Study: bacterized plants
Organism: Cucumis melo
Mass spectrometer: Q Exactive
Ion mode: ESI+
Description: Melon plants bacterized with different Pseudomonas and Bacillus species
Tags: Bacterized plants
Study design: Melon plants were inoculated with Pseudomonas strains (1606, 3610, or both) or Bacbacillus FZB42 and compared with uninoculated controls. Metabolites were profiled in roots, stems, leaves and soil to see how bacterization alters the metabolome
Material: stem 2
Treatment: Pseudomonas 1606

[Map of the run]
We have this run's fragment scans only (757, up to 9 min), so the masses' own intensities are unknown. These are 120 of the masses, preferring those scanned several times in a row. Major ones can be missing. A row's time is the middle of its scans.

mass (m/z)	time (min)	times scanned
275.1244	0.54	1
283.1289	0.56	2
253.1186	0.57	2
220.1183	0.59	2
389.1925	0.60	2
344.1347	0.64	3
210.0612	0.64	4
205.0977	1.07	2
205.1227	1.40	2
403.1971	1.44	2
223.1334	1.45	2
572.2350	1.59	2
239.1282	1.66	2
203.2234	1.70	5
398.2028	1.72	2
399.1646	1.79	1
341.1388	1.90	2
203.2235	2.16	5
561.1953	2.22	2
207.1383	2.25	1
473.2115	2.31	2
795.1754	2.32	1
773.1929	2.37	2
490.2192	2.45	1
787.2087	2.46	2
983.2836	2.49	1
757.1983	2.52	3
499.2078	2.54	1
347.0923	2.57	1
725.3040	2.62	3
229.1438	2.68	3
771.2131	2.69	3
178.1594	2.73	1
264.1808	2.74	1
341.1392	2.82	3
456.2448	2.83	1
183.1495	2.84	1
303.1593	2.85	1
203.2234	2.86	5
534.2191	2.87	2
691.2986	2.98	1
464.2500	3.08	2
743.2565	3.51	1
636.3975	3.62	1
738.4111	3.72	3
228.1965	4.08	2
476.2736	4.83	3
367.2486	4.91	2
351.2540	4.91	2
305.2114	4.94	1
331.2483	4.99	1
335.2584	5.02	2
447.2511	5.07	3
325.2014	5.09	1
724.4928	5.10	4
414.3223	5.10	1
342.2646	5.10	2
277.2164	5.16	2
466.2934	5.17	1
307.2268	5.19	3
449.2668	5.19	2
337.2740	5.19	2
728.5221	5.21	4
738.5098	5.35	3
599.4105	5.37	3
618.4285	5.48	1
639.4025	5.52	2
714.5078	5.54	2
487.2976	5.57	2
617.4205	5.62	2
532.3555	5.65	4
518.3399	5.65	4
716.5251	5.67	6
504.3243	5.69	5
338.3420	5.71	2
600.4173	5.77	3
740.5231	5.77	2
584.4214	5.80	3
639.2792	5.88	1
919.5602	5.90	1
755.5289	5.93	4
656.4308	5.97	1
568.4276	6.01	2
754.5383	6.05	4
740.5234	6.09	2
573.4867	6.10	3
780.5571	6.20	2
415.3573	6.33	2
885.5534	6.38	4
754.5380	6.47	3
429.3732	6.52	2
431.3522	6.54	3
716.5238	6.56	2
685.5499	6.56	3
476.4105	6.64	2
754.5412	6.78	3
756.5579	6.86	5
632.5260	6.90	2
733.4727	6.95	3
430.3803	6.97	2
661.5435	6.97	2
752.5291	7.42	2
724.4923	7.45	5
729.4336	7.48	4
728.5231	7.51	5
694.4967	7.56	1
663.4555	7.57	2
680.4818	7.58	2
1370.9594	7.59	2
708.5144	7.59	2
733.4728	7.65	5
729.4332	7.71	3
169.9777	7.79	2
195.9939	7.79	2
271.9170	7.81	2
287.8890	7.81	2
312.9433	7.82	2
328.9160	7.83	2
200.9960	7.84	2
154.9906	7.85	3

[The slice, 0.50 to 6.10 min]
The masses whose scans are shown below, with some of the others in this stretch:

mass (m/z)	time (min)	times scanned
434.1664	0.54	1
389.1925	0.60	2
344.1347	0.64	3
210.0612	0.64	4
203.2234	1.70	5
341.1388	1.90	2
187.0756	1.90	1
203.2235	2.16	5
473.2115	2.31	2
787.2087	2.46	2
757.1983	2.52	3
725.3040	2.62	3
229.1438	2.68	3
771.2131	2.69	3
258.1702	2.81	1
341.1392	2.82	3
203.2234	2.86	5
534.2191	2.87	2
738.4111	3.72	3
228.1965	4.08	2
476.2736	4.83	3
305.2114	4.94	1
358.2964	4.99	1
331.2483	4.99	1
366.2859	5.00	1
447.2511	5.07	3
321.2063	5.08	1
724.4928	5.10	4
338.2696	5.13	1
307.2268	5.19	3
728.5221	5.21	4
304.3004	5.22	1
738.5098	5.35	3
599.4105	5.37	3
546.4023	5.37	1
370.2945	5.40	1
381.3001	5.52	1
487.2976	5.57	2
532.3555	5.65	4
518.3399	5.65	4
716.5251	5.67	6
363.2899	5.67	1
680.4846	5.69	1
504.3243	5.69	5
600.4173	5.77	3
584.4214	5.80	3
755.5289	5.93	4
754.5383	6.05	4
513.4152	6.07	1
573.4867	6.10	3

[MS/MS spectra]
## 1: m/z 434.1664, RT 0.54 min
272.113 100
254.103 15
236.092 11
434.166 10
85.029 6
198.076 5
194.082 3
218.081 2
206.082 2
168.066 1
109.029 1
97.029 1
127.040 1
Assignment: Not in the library, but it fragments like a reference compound (OCC(O)C(OC1OC(CO)C(O)C(O)C1O)C(O)C(O)CNc1ccc(O)cc1) offset by -2.0157 = -H2. Formula C18H27NO11, [M+H]+. Treat the relationship as a lead only.
Assigned peaks:
85.029 = C4H5O2+
97.029 = C5H5O2+
109.029 = C6H5O2+
127.040 = C6H7O3+
218.081 = C12H12NO3+
236.092 = C12H14NO4+
254.103 = C12H16NO5+
272.113 = C12H18NO6+
434.166 = C18H28NO11+ precursor

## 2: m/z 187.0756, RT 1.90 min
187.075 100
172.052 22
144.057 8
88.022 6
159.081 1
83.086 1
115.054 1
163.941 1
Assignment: The ion is C12H11O2+. Confidence 0.99.
Assigned peaks:
144.057 = C10H8O+•
159.081 = C11H11O+ (loss of CO)
172.052 = C11H8O2+•
187.075 = C12H11O2+ precursor

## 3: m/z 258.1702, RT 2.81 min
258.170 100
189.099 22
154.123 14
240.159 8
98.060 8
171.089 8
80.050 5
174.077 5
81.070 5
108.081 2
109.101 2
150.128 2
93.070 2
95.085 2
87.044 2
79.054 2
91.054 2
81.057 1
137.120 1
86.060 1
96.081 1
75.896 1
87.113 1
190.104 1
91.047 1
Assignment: The ion is C13H24NO4+. Confidence 1.00.
Assigned peaks:
79.054 = C6H7+
80.050 = C5H6N+
81.070 = C6H9+
86.060 = C4H8NO+
87.044 = C4H7O2+
91.054 = C7H7+
93.070 = C7H9+
95.085 = C7H11+
96.081 = C6H10N+
98.060 = C5H8NO+
108.081 = C7H10N+
109.101 = C8H13+
150.128 = C10H16N+
154.123 = C9H16NO+
174.077 = C7H12NO4+ (loss of C6H12)
240.159 = C13H22NO3+ (loss of H2O)
258.170 = C13H24NO4+ precursor

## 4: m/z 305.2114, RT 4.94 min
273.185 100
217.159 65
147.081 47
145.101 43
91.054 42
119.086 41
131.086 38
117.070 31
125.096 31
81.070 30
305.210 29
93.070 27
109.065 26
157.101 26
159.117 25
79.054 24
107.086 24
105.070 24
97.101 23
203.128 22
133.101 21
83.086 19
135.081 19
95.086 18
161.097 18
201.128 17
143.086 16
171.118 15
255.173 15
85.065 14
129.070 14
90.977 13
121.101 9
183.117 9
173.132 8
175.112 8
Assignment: The ion is C19H29O3+. Confidence 1.00.
Assigned peaks:
79.054 = C6H7+
81.070 = C6H9+
83.086 = C6H11+
85.065 = C5H9O+
91.054 = C7H7+
93.070 = C7H9+
95.086 = C7H11+
97.101 = C7H13+
105.070 = C8H9+
107.086 = C8H11+
109.065 = C7H9O+
117.070 = C9H9+
119.086 = C9H11+
121.101 = C9H13+
125.096 = C8H13O+
129.070 = C10H9+
131.086 = C10H11+
133.101 = C10H13+
135.081 = C9H11O+
143.086 = C11H11+
145.101 = C11H13+
147.081 = C10H11O+
157.101 = C12H13+
159.117 = C12H15+
161.097 = C11H13O+
171.118 = C13H15+
173.132 = C13H17+
175.112 = C12H15O+
201.128 = C14H17O+
217.159 = C15H21O+ (loss of C4H8O2)
273.185 = C18H25O2+ (loss of CH4O)
305.210 = C19H29O3+ precursor

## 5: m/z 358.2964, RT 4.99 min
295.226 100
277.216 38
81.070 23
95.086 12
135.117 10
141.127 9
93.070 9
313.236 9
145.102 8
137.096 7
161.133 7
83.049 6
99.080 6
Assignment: Ion C20H40NO4+, likely [M+NH4]+ of C20H36O4; structure open. Confidence 0.97. Likely class: Fatty Acyls.
Assigned peaks:
81.070 = C6H9+
83.049 = C5H7O+
93.070 = C7H9+
95.086 = C7H11+
99.080 = C6H11O+
135.117 = C10H15+
137.096 = C9H13O+
141.127 = C9H17O+
145.102 = C11H13+
161.133 = C12H17+
277.216 = C18H29O2+
295.226 = C18H31O3+
313.236 = C18H33O4+ (loss of C2H7N)

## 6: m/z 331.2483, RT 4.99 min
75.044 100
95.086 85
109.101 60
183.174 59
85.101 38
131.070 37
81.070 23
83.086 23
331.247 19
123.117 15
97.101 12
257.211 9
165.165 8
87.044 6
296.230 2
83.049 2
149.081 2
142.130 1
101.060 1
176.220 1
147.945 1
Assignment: The ion is C18H35O5+. Confidence 0.98.
Assigned peaks:
75.044 = C3H7O2+
81.070 = C6H9+
83.086 = C6H11+
85.101 = C6H13+
87.044 = C4H7O2+
95.086 = C7H11+
97.101 = C7H13+
109.101 = C8H13+
123.117 = C9H15+
131.070 = C6H11O3+
165.165 = C12H21+
183.174 = C12H23O+
257.211 = C15H29O3+ (loss of C3H6O2)
331.247 = C18H35O5+ precursor
Structure candidates for C18H36O6 [M+H-H2O]+, most likely first:
15% [3-(2,3-dihydroxypropoxy)-2-hydroxypropyl] dodecanoate, CCCCCCCCCCCC(=O)OCC(O)COCC(O)CO
85% not listed

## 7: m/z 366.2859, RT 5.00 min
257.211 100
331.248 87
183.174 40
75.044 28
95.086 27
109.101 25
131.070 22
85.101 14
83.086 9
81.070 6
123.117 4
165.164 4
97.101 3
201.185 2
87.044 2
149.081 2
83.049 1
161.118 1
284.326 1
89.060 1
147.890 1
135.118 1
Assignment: Ion C18H40NO6+, likely [M+NH4]+ of C18H36O6; structure open. Confidence 1.00. Likely class: Glycerolipids.
Assigned peaks:
75.044 = C3H7O2+
81.070 = C6H9+
83.086 = C6H11+
85.101 = C6H13+
95.086 = C7H11+
109.101 = C8H13+
131.070 = C6H11O3+
183.174 = C12H23O+
257.211 = C15H29O3+
331.248 = C18H35O5+ (loss of H2O + NH3)
Structure candidates for C18H36O6 [M+NH4]+, most likely first:
46% [3-(2,3-dihydroxypropoxy)-2-hydroxypropyl] dodecanoate, CCCCCCCCCCCC(=O)OCC(O)COCC(O)CO
4% [2-(2,3-dihydroxypropoxy)-3-hydroxypropyl] dodecanoate, CCCCCCCCCCCC(=O)OCC(CO)OCC(O)CO
50% not listed

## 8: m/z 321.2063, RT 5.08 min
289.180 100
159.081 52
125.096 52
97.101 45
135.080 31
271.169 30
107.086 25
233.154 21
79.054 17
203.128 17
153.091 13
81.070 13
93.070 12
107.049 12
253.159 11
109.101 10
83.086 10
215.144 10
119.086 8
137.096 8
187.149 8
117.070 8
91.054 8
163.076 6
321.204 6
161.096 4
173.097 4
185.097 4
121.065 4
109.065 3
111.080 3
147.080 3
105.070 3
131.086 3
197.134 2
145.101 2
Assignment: Ion C19H29O4+, likely [M+H]+ of C19H28O4; structure open. Confidence 0.95.
Assigned peaks:
79.054 = C6H7+
81.070 = C6H9+
83.086 = C6H11+
91.054 = C7H7+
93.070 = C7H9+
97.101 = C7H13+
107.049 = C7H7O+
107.086 = C8H11+
109.101 = C8H13+
117.070 = C9H9+
119.086 = C9H11+
125.096 = C8H13O+
135.080 = C9H11O+
137.096 = C9H13O+
153.091 = C9H13O2+
159.081 = C11H11O+
163.076 = C10H11O2+
187.149 = C14H19+
203.128 = C10H19O4+
215.144 = C15H19O+
233.154 = C15H21O2+ (loss of C4H8O2)
253.159 = C18H21O+
271.169 = C18H23O2+
289.180 = C18H25O3+ (loss of CH4O)
321.204 = C19H29O4+ precursor

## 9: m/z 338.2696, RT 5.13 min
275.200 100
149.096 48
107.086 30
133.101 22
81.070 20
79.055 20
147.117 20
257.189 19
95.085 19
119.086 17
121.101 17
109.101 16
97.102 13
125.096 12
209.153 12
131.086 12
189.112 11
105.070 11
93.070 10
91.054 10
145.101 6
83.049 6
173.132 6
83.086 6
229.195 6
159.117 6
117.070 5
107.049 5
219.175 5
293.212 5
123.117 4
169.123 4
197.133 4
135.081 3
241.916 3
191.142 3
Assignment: The ion is C20H36NO3+. Confidence 0.99.
Assigned peaks:
79.055 = C6H7+
81.070 = C6H9+
83.049 = C5H7O+
83.086 = C6H11+
91.054 = C7H7+
93.070 = C7H9+
95.085 = C7H11+
97.102 = C7H13+
105.070 = C8H9+
107.049 = C7H7O+
107.086 = C8H11+
109.101 = C8H13+
117.070 = C9H9+
119.086 = C9H11+
121.101 = C9H13+
123.117 = C9H15+
125.096 = C8H13O+
131.086 = C10H11+
133.101 = C10H13+
145.101 = C11H13+
147.117 = C11H15+
149.096 = C10H13O+
159.117 = C12H15+
169.123 = C10H17O2+
173.132 = C13H17+
209.153 = C13H21O2+
219.175 = C15H23O+
229.195 = C17H25+
275.200 = C18H27O2+
293.212 = C18H29O3+ (loss of C2H7N)

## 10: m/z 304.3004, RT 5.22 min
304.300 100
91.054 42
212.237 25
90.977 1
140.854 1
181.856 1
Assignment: [M]+ of C21H38N: Benzododecinium, CCCCCCCCCCCC[N+](C)(C)Cc1ccccc1, or an isomer much like it. Confidence 0.97. Likely class: Benzene and substituted derivatives.
Assigned peaks:
91.054 = C7H7+
212.237 = C14H30N+ (loss of C7H8)
304.300 = C21H38N+ precursor

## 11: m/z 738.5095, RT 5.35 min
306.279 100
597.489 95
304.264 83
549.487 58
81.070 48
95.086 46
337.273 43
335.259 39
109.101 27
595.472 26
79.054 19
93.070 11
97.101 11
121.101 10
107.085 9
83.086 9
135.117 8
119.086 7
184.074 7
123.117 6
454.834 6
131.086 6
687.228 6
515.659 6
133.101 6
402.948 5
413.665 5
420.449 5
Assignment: The ion is C41H73NO8P+. Confidence 0.99. Likely class: Glycerophospholipids.
Assigned peaks:
79.054 = C6H7+
81.070 = C6H9+
83.086 = C6H11+
93.070 = C7H9+
95.086 = C7H11+
97.101 = C7H13+
107.085 = C8H11+
109.101 = C8H13+
119.086 = C9H11+
121.101 = C9H13+
123.117 = C9H15+
131.086 = C10H11+
133.101 = C10H13+
135.117 = C10H15+
184.074 = C5H15NO4P+
304.264 = C20H34NO+
306.279 = C20H36NO+
335.259 = C21H35O3+
549.487 = C35H65O4+
597.489 = C39H65O4+

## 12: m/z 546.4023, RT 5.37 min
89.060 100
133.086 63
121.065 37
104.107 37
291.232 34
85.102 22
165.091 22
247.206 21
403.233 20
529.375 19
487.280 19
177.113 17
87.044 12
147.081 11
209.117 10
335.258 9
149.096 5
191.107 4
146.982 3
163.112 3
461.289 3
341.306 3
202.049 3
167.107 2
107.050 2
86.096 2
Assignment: The ion is C29H56NO8+. Confidence 1.00. Likely class: Phenol ethers.
Assigned peaks:
85.102 = C6H13+
87.044 = C4H7O2+
121.065 = C8H9O+
147.081 = C10H11O+
149.096 = C10H13O+
165.091 = C10H13O2+
209.117 = C12H17O3+
247.206 = C17H27O+
291.232 = C19H31O2+
403.233 = C20H35O8+
529.375 = C29H53O8+ (loss of NH3)

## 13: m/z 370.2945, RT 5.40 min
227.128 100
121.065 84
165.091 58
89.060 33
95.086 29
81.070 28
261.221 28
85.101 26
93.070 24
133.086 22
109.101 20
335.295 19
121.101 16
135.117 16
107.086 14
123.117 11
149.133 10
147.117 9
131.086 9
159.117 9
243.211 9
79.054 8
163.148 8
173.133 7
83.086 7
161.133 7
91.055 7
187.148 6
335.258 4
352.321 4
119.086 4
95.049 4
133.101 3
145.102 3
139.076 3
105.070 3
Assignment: Ion C21H40NO4+, likely [M+NH4]+ of C21H36O4; structure open. Confidence 0.93.
Assigned peaks:
79.054 = C6H7+
81.070 = C6H9+
83.086 = C6H11+
85.101 = C6H13+
91.055 = C7H7+
93.070 = C7H9+
95.086 = C7H11+
107.086 = C8H11+
109.101 = C8H13+
121.065 = C8H9O+
121.101 = C9H13+
123.117 = C9H15+
131.086 = C10H11+
135.117 = C10H15+
147.117 = C11H15+
149.133 = C11H17+
159.117 = C12H15+
161.133 = C12H17+
163.148 = C12H19+
165.091 = C10H13O2+
173.133 = C13H17+
187.148 = C14H19+
227.128 = C12H19O4+
243.211 = C18H27+
261.221 = C18H29O+

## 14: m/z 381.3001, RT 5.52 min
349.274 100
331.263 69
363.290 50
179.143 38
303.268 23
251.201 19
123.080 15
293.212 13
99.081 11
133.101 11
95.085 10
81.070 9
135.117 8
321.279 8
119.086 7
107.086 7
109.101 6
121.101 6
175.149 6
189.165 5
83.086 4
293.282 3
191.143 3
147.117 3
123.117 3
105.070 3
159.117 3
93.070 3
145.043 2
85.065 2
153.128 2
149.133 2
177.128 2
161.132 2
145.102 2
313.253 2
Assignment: The ion is C23H41O4+. Confidence 0.99.
Assigned peaks:
81.070 = C6H9+
95.085 = C7H11+
99.081 = C6H11O+
107.086 = C8H11+
109.101 = C8H13+
119.086 = C9H11+
121.101 = C9H13+
123.080 = C8H11O+
133.101 = C10H13+
135.117 = C10H15+
175.149 = C13H19+
179.143 = C12H19O+
189.165 = C14H21+
251.201 = C16H27O2+
293.212 = C18H29O3+ (loss of C5H12O)
303.268 = C21H35O+ (loss of C2H6O3)
321.279 = C21H37O2+ (loss of C2H4O2)
331.263 = C22H35O2+
349.274 = C22H37O3+ (loss of CH4O)
363.290 = C23H39O3+ (loss of H2O)

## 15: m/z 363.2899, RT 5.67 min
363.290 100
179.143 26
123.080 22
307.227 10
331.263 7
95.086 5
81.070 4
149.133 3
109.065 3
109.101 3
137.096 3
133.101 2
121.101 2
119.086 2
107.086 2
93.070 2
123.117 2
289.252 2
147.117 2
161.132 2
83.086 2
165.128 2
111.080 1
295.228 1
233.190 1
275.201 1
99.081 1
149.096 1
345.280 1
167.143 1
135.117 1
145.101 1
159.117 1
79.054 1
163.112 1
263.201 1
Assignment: The ion is C23H39O3+. Confidence 0.98.
Assigned peaks:
81.070 = C6H9+
83.086 = C6H11+
93.070 = C7H9+
95.086 = C7H11+
107.086 = C8H11+
109.065 = C7H9O+
109.101 = C8H13+
119.086 = C9H11+
121.101 = C9H13+
123.080 = C8H11O+
123.117 = C9H15+
133.101 = C10H13+
137.096 = C9H13O+
147.117 = C11H15+
149.133 = C11H17+
161.132 = C12H17+
165.128 = C11H17O+
179.143 = C12H19O+
307.227 = C19H31O3+ (loss of C4H8)
331.263 = C22H35O2+ (loss of CH4O)
363.290 = C23H39O3+ precursor

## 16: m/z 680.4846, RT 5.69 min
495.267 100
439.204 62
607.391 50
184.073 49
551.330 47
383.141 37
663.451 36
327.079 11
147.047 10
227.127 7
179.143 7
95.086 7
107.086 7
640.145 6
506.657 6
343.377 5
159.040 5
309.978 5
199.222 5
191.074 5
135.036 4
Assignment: The ion is C42H67NO4P+. Confidence 0.94. Likely class: Organic phosphoric acids and derivatives.
Assigned peaks:
95.086 = C7H11+
107.086 = C8H11+
179.143 = C12H19O+
184.073 = C5H15NO4P+
327.079 = C18H16O4P+
383.141 = C22H24O4P+
439.204 = C26H32O4P+
495.267 = C30H40O4P+
551.330 = C34H48O4P+
607.391 = C38H56O4P+ (loss of C4H11N)

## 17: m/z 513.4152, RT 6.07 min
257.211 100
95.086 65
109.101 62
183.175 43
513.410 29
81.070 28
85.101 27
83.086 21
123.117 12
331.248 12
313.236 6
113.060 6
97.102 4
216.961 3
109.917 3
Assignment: Tentative composition C30H57O6+. Confidence 0.76.
Assigned peaks:
81.070 = C6H9+
83.086 = C6H11+
85.101 = C6H13+
95.086 = C7H11+
109.101 = C8H13+
113.060 = C6H9O2+
123.117 = C9H15+
183.175 = C12H23O+
257.211 = C15H29O3+
331.248 = C18H35O5+
513.410 = C30H57O6+ precursor

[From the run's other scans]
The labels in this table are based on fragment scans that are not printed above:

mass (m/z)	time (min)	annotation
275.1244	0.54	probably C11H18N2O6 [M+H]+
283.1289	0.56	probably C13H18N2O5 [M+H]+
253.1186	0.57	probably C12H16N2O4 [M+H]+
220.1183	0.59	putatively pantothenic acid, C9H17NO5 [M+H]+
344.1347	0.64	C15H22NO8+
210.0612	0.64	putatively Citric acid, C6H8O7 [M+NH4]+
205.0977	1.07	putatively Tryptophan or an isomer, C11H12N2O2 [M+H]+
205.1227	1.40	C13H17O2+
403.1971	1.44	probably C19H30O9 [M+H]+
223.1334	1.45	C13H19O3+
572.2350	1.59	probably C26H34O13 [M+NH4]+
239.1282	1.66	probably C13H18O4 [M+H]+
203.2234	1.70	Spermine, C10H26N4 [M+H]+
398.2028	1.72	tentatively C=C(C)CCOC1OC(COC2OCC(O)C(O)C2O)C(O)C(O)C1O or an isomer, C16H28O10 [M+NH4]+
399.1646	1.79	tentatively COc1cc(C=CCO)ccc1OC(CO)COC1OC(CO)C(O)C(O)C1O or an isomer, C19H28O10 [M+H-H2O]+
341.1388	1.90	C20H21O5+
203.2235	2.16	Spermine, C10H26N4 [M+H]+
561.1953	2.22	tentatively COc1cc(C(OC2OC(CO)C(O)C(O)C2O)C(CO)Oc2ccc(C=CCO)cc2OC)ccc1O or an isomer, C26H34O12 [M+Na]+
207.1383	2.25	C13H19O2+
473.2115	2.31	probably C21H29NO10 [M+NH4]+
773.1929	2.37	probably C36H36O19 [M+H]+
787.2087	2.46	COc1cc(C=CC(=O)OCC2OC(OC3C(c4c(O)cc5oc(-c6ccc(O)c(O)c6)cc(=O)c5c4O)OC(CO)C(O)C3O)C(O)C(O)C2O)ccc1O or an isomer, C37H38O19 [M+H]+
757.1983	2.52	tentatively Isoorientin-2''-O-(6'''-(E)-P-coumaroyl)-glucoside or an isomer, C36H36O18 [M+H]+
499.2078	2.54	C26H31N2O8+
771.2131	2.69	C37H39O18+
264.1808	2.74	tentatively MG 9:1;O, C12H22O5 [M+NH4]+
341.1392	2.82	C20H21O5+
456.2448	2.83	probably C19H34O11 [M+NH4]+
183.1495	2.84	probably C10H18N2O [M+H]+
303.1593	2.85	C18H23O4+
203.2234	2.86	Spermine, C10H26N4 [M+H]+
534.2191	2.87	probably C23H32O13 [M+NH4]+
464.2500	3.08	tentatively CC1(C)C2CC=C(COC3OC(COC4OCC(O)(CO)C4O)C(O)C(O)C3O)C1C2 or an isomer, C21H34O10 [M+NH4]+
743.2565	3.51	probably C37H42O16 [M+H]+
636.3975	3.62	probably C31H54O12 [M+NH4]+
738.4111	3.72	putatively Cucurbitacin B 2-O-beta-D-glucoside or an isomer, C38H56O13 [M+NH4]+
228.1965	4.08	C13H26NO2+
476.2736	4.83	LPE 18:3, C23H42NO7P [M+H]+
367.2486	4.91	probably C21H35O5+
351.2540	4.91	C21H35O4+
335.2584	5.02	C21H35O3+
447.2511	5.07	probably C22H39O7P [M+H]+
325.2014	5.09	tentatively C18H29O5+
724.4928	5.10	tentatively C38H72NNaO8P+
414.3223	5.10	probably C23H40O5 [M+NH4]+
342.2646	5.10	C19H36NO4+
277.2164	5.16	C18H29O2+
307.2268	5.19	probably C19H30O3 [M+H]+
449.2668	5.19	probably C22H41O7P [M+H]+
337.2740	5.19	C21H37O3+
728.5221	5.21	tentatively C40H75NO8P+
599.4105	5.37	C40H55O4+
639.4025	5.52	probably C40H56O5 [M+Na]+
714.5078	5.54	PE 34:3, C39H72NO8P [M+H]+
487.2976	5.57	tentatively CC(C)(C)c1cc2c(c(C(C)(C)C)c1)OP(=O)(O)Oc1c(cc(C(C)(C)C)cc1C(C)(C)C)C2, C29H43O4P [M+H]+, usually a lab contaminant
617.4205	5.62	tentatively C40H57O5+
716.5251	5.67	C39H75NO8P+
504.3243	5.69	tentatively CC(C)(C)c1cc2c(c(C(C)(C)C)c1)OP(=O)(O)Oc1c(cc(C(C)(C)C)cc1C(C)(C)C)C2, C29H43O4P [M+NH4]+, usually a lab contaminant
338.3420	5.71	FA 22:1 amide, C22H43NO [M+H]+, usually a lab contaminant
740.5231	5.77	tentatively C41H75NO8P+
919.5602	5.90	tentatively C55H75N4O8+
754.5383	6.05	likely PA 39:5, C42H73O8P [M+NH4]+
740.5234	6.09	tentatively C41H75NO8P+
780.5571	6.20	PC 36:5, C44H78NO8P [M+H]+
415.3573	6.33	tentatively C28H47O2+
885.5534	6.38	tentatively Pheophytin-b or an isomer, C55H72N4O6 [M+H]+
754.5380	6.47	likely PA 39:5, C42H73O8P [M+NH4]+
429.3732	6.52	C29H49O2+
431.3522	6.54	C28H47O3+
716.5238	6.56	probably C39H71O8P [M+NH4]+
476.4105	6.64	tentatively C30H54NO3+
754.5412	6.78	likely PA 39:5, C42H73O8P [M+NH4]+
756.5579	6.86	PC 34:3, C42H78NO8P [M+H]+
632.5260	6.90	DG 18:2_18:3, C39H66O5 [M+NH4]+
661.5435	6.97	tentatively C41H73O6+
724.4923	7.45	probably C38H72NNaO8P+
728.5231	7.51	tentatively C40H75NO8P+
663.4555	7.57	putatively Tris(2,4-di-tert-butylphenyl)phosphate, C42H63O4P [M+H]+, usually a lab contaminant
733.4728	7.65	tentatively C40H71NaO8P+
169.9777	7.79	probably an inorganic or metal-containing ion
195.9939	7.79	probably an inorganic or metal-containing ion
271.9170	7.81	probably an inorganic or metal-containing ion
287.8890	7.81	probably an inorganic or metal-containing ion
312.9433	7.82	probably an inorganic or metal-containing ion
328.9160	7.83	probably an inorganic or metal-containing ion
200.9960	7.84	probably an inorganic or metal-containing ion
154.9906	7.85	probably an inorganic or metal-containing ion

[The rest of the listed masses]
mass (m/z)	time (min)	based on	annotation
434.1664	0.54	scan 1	probably C18H27NO11 [M+H]+
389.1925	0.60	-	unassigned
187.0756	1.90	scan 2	C12H11O2+
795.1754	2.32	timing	probably [M+Na]+ of the molecule that gives 773.1929 (C36H36O19)
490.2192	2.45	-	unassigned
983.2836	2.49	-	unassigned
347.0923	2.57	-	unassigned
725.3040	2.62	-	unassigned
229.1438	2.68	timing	probably [M+H-H2O]+ of the molecule that gives 264.1808 (tentatively MG 9:1;O)
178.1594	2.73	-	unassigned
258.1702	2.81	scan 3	C13H24NO4+
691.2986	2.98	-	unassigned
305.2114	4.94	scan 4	C19H29O3+
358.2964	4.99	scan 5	probably C20H36O4 [M+NH4]+
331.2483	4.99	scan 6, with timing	probably [M+H-H2O]+ of the molecule that gives 366.2859 (C18H36O6)
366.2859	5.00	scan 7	probably C18H36O6 [M+NH4]+
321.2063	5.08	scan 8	probably C19H28O4 [M+H]+
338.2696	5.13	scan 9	C20H36NO3+
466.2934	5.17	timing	probably [M+NH4]+ of the molecule that gives 449.2668 (C22H41O7P)
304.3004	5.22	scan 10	Benzododecinium or an isomer, C21H38N [M]+, usually a lab contaminant
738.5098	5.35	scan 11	C41H73NO8P+
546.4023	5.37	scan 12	C29H56NO8+
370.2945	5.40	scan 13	probably C21H36O4 [M+NH4]+
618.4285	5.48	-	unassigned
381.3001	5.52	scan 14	C23H41O4+
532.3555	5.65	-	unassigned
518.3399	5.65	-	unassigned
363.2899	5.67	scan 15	C23H39O3+
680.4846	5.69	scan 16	C42H67NO4P+
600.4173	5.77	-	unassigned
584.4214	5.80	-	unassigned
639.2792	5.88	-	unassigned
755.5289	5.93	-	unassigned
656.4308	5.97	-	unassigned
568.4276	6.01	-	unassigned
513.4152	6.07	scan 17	tentatively C30H57O6+
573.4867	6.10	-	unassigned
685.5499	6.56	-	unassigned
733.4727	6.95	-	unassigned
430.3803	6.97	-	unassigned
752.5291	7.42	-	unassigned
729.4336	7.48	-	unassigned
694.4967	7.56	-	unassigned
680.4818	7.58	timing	probably [M+NH4]+ of the molecule that gives 663.4555 (putatively Tris(2,4-di-tert-butylphenyl)phosphate), usually a lab contaminant
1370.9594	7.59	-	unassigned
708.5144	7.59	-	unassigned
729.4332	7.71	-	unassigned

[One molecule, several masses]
- At 2.37 min, 2 masses probably come from one molecule, C36H36O19: 773.1929 [M+H]+ and 795.1754 [M+Na]+.
- At 2.74 min, 2 masses probably come from one molecule, tentatively MG 9:1;O (C12H22O5): 264.1808 [M+NH4]+ and 229.1438 [M+H-H2O]+.
- At 5.00 min, 2 masses probably come from one molecule, C18H36O6: 366.2859 [M+NH4]+ and 331.2483 [M+H-H2O]+.
- At 5.19 min, 2 masses probably come from one molecule, C22H41O7P: 449.2668 [M+H]+ and 466.2934 [M+NH4]+.
- At 7.57 min, 2 masses probably come from one molecule, putatively Tris(2,4-di-tert-butylphenyl)phosphate (C42H63O4P), usually a lab contaminant: 663.4555 [M+H]+ and 680.4818 [M+NH4]+.